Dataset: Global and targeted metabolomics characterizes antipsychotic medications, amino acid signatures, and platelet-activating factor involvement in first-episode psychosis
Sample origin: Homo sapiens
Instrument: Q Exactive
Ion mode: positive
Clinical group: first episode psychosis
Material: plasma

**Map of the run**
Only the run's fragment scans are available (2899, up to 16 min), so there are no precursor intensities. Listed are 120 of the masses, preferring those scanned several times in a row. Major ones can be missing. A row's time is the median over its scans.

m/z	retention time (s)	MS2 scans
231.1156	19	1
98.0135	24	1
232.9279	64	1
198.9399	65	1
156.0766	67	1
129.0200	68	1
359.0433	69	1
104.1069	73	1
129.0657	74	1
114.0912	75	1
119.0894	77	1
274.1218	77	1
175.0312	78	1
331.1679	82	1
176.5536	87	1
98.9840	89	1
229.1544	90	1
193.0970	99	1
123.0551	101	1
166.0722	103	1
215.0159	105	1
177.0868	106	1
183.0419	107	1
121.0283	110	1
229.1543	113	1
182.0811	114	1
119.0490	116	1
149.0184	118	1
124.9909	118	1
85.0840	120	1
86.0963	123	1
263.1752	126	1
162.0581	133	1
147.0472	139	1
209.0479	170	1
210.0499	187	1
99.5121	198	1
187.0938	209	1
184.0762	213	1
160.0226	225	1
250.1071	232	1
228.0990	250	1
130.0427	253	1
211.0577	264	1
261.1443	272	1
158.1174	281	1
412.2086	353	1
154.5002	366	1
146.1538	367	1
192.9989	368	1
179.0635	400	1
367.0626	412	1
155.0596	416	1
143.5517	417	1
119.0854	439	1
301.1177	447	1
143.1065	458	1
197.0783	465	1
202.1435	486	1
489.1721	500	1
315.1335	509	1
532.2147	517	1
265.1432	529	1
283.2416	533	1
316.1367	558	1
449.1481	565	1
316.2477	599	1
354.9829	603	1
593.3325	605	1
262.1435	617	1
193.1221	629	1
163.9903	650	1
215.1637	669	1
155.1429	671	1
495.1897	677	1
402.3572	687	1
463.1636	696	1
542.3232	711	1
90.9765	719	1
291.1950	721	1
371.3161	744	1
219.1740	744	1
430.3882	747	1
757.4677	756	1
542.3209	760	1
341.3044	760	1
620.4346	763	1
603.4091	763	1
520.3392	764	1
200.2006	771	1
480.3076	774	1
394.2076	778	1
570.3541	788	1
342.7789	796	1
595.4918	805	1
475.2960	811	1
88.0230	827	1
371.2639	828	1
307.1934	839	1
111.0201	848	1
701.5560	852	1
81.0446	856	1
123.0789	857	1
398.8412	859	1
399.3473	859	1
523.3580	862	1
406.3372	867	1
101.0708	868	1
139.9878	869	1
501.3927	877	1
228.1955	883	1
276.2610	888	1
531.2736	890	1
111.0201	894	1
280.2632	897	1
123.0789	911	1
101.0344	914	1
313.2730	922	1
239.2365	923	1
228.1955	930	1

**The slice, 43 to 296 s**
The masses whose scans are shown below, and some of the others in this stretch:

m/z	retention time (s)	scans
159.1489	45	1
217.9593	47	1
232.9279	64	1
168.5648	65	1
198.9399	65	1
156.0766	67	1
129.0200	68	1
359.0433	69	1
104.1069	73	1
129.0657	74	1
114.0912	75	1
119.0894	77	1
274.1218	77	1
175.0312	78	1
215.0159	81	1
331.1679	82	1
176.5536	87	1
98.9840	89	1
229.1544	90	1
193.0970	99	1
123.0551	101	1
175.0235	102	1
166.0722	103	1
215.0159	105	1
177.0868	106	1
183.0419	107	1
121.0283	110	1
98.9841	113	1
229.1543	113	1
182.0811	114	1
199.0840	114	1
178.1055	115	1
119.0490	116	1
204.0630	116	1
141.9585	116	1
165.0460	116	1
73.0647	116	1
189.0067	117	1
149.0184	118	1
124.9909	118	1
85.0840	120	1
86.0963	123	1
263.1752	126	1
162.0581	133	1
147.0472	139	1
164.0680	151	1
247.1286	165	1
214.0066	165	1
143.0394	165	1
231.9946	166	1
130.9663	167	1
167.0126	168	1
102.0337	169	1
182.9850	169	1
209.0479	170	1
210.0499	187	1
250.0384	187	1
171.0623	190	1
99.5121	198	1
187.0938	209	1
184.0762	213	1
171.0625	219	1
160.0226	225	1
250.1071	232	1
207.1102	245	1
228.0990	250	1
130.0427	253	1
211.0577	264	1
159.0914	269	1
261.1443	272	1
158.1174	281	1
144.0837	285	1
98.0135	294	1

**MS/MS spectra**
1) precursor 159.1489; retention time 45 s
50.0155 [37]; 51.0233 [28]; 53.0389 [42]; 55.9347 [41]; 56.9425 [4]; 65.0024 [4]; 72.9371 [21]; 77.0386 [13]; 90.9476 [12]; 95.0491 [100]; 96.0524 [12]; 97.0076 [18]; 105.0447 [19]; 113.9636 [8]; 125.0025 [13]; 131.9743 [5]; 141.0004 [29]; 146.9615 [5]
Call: Best ion formula, uncertain: C8H19N2O+. Much of the strong signal is not assigned to this ion.

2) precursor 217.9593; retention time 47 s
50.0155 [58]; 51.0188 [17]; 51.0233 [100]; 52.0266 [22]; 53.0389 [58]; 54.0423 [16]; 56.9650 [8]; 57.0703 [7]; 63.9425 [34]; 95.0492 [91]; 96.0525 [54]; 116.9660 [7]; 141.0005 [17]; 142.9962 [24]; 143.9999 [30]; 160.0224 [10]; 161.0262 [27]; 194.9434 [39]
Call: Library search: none. No confident formula.

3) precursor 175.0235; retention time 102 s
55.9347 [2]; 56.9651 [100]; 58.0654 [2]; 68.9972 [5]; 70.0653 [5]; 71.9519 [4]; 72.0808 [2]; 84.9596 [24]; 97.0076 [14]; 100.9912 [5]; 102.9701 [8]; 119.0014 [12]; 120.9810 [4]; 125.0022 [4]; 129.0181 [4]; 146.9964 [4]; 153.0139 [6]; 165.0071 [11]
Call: Best ion formula, uncertain: C6H7O6+. The call may need more than this one scan. Much of the strong signal is not assigned to this ion.

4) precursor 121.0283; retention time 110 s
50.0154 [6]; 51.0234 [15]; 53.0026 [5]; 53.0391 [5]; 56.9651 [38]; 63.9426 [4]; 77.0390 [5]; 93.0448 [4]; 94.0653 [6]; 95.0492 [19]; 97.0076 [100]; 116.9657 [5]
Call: Best ion formula, uncertain: C7H5O2+. Much of the strong signal is not assigned to this ion.

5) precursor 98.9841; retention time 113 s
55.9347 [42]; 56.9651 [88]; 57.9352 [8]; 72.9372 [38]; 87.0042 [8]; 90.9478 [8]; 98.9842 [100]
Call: Reads as inorganic or metal-containing ion. (p = 0.80)

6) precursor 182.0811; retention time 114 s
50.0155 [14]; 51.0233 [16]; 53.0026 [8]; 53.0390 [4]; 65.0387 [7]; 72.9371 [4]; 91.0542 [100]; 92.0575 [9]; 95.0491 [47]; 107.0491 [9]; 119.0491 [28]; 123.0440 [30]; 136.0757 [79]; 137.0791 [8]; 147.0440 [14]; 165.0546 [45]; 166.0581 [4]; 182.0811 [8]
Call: Tyrosine, C9H11NO3, [M+H]+, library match (level 2). SMILES NC(Cc1ccc(O)cc1)C(=O)O.
Fragment ions: m/z 65.0387 C5H5+; m/z 91.0542 C7H7+ benzyl/tropylium; m/z 95.0491 C6H7O+ (piece *c1ccc(O)cc1); m/z 107.0491 C7H7O+ hydroxybenzyl; m/z 119.0491 C8H7O+; m/z 123.0440 C7H7O2+; m/z 136.0757 C8H10NO+ tyrosine immonium; m/z 147.0440 C9H7O2+; m/z 165.0546 C9H9O3+; m/z 182.0811 C9H12NO3+ precursor

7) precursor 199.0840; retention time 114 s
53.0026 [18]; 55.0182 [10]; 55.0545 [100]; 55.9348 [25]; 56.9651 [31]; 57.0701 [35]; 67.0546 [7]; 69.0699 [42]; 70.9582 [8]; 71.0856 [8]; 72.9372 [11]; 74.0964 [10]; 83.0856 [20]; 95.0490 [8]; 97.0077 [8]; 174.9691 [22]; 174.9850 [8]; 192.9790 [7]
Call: [M+Na]+ of C10H12N2O, probably cotinine, CN1C(=O)CCC1c1cccnc1. This ion alone may not settle the call. (p = 0.80).
Fragment ions: m/z 53.0026 C3HO+; m/z 55.0182 C3H3O+; m/z 55.0545 C4H7+; m/z 57.0701 C4H9+; m/z 67.0546 C5H7+; m/z 69.0699 C5H9+; m/z 83.0856 C6H11+; m/z 95.0490 C6H7O+

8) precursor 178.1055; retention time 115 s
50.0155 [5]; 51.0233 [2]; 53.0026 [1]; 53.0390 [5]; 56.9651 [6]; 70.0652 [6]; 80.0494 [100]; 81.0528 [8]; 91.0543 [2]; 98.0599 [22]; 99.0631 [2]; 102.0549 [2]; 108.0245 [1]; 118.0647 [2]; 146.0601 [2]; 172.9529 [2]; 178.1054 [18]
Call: [M+H]+ of C10H12N2O, probably cotinine, CN1C(=O)CCC1c1cccnc1. The selected precursor is its M+1 isotope peak. (p = 0.80)

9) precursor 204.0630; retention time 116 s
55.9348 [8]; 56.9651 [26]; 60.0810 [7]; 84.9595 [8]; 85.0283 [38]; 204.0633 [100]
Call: Elutes with scan 6, and together they fit one molecule, C9H11NO3, as [M+H]+ there and [M+Na]+ here. The ion is then C9H11NNaO3+.

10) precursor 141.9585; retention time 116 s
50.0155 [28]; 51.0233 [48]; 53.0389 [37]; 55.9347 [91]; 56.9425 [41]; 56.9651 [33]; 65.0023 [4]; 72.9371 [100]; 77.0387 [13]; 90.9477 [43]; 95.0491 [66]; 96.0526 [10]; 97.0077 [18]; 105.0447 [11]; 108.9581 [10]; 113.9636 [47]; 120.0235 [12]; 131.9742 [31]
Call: Reads as iron adduct ion (FeC3H4NO2+). (p = 0.97)

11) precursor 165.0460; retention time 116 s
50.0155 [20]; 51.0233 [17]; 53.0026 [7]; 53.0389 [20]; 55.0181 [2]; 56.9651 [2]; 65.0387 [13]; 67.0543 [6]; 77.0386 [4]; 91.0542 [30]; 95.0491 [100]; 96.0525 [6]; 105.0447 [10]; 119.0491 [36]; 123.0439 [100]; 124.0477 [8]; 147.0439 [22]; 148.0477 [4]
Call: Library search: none. No confident formula. By mass alone: 91.0542 C7H7+, 65.0387 C5H5+, 53.0389 C4H5+, 51.0233 C4H3+. Often a marker: 91.0542 (benzyl or tropylium); isomers are possible.

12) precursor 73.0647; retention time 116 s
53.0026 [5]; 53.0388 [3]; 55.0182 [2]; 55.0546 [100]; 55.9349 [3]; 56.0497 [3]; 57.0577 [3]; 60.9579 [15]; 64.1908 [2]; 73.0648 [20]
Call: Likely formula C4H8O ([M+H]+, ion C4H9O+). (p = 0.95).
Fragment ions: m/z 55.0546 C4H7+; m/z 73.0648 C4H9O+ precursor
Ranked candidates for C4H8O [M+H]+: Tetrahydrofuran, C1CCOC1: 34%; Butanone, CCC(C)=O: 8%; 2-methylpropanal, CC(C)C=O: 6%; Cyclobutanol, OC1CCC1: 3%; other: 49%

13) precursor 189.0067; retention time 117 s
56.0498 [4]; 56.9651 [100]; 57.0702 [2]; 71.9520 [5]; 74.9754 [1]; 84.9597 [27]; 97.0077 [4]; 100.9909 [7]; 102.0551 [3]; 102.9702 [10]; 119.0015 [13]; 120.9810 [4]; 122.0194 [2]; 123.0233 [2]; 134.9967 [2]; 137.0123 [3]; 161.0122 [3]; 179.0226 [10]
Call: Reads as calcium adduct ion (CaC5H9O5+). (p = 0.97)

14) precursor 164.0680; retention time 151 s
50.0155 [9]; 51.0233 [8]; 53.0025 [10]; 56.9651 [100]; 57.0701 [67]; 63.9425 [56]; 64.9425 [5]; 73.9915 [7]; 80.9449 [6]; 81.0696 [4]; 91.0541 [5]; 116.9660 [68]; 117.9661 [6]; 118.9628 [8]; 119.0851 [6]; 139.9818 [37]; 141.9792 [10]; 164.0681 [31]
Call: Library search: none. No confident formula. By mass alone: 57.0701 C4H9+, 51.0233 C4H3+.

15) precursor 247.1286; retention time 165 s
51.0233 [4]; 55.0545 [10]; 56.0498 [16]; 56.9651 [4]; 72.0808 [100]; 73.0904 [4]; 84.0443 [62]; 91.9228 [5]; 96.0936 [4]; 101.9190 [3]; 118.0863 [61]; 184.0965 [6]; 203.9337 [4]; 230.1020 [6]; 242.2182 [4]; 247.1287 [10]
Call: Tentatively gamma-glutamylvaline, CC(C)C(NC(=O)CCC(N)C(=O)O)C(=O)O (C10H18N2O5, [M+H]+). (p = 0.70).
Fragment ions: m/z 55.0545 C4H7+; m/z 56.0498 C3H6N+; m/z 72.0808 C4H10N+; m/z 84.0443 C4H6NO+; m/z 118.0863 C5H12NO2+; m/z 184.0965 C9H14NO3+; m/z 230.1020 C10H16NO5+; m/z 247.1287 C10H19N2O5+ precursor
Ranked candidates for C10H18N2O5 [M+H]+: gamma-glutamylvaline, CC(C)C(NC(=O)CCC(N)C(=O)O)C(=O)O: 70%; 2-amino-5-[[(1S)-1-carboxybutyl]amino]-5-oxopentanoic acid, CCCC(NC(=O)CCC(N)C(=O)O)C(=O)O: 4%; other: 26%

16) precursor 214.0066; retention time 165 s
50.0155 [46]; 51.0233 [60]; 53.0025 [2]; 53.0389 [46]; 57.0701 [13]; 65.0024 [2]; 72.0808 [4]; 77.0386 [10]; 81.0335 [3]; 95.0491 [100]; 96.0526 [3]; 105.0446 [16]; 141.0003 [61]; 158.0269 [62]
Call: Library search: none. No confident formula.

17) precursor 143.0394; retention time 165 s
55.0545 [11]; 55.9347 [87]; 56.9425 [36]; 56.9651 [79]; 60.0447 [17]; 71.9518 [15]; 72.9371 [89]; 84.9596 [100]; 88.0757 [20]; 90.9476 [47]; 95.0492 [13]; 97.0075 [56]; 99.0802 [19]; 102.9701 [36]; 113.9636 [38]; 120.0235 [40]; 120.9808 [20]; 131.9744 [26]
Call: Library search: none. No confident formula. By mass alone: 95.0492 C6H7O+.

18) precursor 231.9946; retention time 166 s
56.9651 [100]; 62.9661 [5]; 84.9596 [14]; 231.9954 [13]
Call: Reads as inorganic or metal-containing ion. A better scan would help confirm this. (p = 0.78)

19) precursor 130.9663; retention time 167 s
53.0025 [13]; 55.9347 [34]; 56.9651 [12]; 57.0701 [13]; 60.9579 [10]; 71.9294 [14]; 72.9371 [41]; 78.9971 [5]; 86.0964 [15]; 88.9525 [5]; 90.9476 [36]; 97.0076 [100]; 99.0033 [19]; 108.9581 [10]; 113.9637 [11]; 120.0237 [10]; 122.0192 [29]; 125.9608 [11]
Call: Reads as iron adduct ion (FeC2H5NO2+). (p = 0.97)

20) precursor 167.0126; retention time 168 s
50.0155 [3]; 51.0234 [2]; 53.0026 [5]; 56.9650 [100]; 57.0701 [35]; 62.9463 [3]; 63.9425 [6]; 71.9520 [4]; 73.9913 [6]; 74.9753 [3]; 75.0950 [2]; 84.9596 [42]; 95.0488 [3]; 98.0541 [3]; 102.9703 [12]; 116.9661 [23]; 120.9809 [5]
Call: Reads as inorganic or metal-containing ion. (p = 0.80)

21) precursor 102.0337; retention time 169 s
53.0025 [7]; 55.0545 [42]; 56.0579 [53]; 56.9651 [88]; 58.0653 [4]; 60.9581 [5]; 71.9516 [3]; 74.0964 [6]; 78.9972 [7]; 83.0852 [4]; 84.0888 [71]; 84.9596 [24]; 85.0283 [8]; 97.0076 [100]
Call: Best ion formula, uncertain: C7H4N+. This ion alone may not settle the call. Much of the strong signal is not assigned to this ion.

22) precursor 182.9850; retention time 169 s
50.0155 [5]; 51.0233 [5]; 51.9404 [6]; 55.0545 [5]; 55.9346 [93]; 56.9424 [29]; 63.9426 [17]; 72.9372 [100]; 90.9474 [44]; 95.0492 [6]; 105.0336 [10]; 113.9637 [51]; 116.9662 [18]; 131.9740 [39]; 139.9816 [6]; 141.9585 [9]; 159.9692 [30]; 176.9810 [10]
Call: Reads as inorganic or metal-containing ion. (p = 0.80)

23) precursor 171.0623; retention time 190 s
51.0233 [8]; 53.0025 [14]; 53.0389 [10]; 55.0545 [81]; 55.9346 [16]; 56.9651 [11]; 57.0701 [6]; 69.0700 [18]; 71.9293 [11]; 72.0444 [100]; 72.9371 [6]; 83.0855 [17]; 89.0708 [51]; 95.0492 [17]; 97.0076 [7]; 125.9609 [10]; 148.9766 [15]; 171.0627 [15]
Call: Best ion formula, uncertain: C6H12NaO4+.

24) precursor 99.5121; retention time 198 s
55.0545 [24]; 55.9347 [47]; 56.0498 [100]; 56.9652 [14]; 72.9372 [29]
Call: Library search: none. No confident formula.

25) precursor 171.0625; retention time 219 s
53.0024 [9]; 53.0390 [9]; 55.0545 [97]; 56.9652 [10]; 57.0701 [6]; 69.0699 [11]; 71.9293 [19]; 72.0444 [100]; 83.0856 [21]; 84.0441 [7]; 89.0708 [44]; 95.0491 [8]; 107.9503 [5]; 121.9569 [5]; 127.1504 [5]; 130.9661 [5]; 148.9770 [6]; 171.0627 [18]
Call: Best ion formula, uncertain: C6H12NaO4+.

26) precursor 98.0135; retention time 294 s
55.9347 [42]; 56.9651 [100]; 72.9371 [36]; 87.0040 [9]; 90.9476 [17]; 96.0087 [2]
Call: Reads as inorganic or metal-containing ion. (p = 0.80)

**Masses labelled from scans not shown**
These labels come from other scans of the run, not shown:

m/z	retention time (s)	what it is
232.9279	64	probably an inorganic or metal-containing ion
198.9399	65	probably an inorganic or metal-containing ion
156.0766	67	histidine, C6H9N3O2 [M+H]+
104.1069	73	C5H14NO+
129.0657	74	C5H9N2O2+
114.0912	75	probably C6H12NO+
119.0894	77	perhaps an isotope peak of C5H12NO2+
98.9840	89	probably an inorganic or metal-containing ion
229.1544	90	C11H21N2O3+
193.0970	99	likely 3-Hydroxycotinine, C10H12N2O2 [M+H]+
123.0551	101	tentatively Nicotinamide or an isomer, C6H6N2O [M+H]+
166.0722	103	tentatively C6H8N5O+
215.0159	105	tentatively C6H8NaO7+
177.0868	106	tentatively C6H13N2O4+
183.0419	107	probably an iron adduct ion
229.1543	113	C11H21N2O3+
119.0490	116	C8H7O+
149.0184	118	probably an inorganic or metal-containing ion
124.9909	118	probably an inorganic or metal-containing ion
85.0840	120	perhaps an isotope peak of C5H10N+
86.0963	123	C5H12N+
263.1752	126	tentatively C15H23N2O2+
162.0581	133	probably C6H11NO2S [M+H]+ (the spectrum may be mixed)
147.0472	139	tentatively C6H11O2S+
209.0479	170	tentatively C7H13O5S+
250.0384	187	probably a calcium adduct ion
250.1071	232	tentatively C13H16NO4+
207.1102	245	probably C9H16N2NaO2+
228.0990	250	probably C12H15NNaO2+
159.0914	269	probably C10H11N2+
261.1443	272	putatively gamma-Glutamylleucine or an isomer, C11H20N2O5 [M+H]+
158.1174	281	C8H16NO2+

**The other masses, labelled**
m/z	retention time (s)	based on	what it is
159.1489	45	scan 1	tentatively C8H19N2O+ (the spectrum may be mixed)
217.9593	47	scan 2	unknown
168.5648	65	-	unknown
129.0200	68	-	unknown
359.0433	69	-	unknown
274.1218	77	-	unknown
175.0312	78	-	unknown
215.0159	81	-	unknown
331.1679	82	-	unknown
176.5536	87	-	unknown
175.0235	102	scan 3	tentatively C6H7O6+ (the spectrum may be mixed)
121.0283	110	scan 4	tentatively C7H5O2+ (the spectrum may be mixed)
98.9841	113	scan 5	probably an inorganic or metal-containing ion
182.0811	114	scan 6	putatively Tyrosine, C9H11NO3 [M+H]+
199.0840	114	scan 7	likely cotinine, C10H12N2O [M+Na]+
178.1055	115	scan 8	perhaps an isotope peak of C10H13N2O+
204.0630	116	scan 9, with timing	probably [M+Na]+ of the molecule that gives 182.0811 (putatively Tyrosine)
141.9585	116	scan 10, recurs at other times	probably an iron adduct ion (perhaps background, or a peak's tail)
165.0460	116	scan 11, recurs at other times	unknown (perhaps background, or a peak's tail)
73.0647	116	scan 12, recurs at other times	probably C4H8O [M+H]+ (perhaps background, or a peak's tail)
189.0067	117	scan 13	probably a calcium adduct ion
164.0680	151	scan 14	unknown
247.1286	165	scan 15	tentatively gamma-glutamylvaline, C10H18N2O5 [M+H]+
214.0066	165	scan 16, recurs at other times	unknown (perhaps background, or a peak's tail)
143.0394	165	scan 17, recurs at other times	unknown (perhaps background, or a peak's tail)
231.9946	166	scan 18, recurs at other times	probably an inorganic or metal-containing ion (perhaps background, or a peak's tail)
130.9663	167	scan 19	probably an iron adduct ion
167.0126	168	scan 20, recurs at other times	probably an inorganic or metal-containing ion (perhaps background, or a peak's tail)
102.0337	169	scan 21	tentatively C7H4N+ (the spectrum may be mixed)
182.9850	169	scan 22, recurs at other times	probably an inorganic or metal-containing ion (perhaps background, or a peak's tail)
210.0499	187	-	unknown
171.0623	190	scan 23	tentatively C6H12NaO4+
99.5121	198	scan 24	unknown
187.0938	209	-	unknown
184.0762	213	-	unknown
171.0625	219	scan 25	tentatively C6H12NaO4+
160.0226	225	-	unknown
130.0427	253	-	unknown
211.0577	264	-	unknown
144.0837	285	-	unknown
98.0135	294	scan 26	probably an inorganic or metal-containing ion

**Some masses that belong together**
- At 114 s, 2 masses probably come from one molecule, putatively Tyrosine (C9H11NO3): 182.0811 [M+H]+ and 204.0630 [M+Na]+.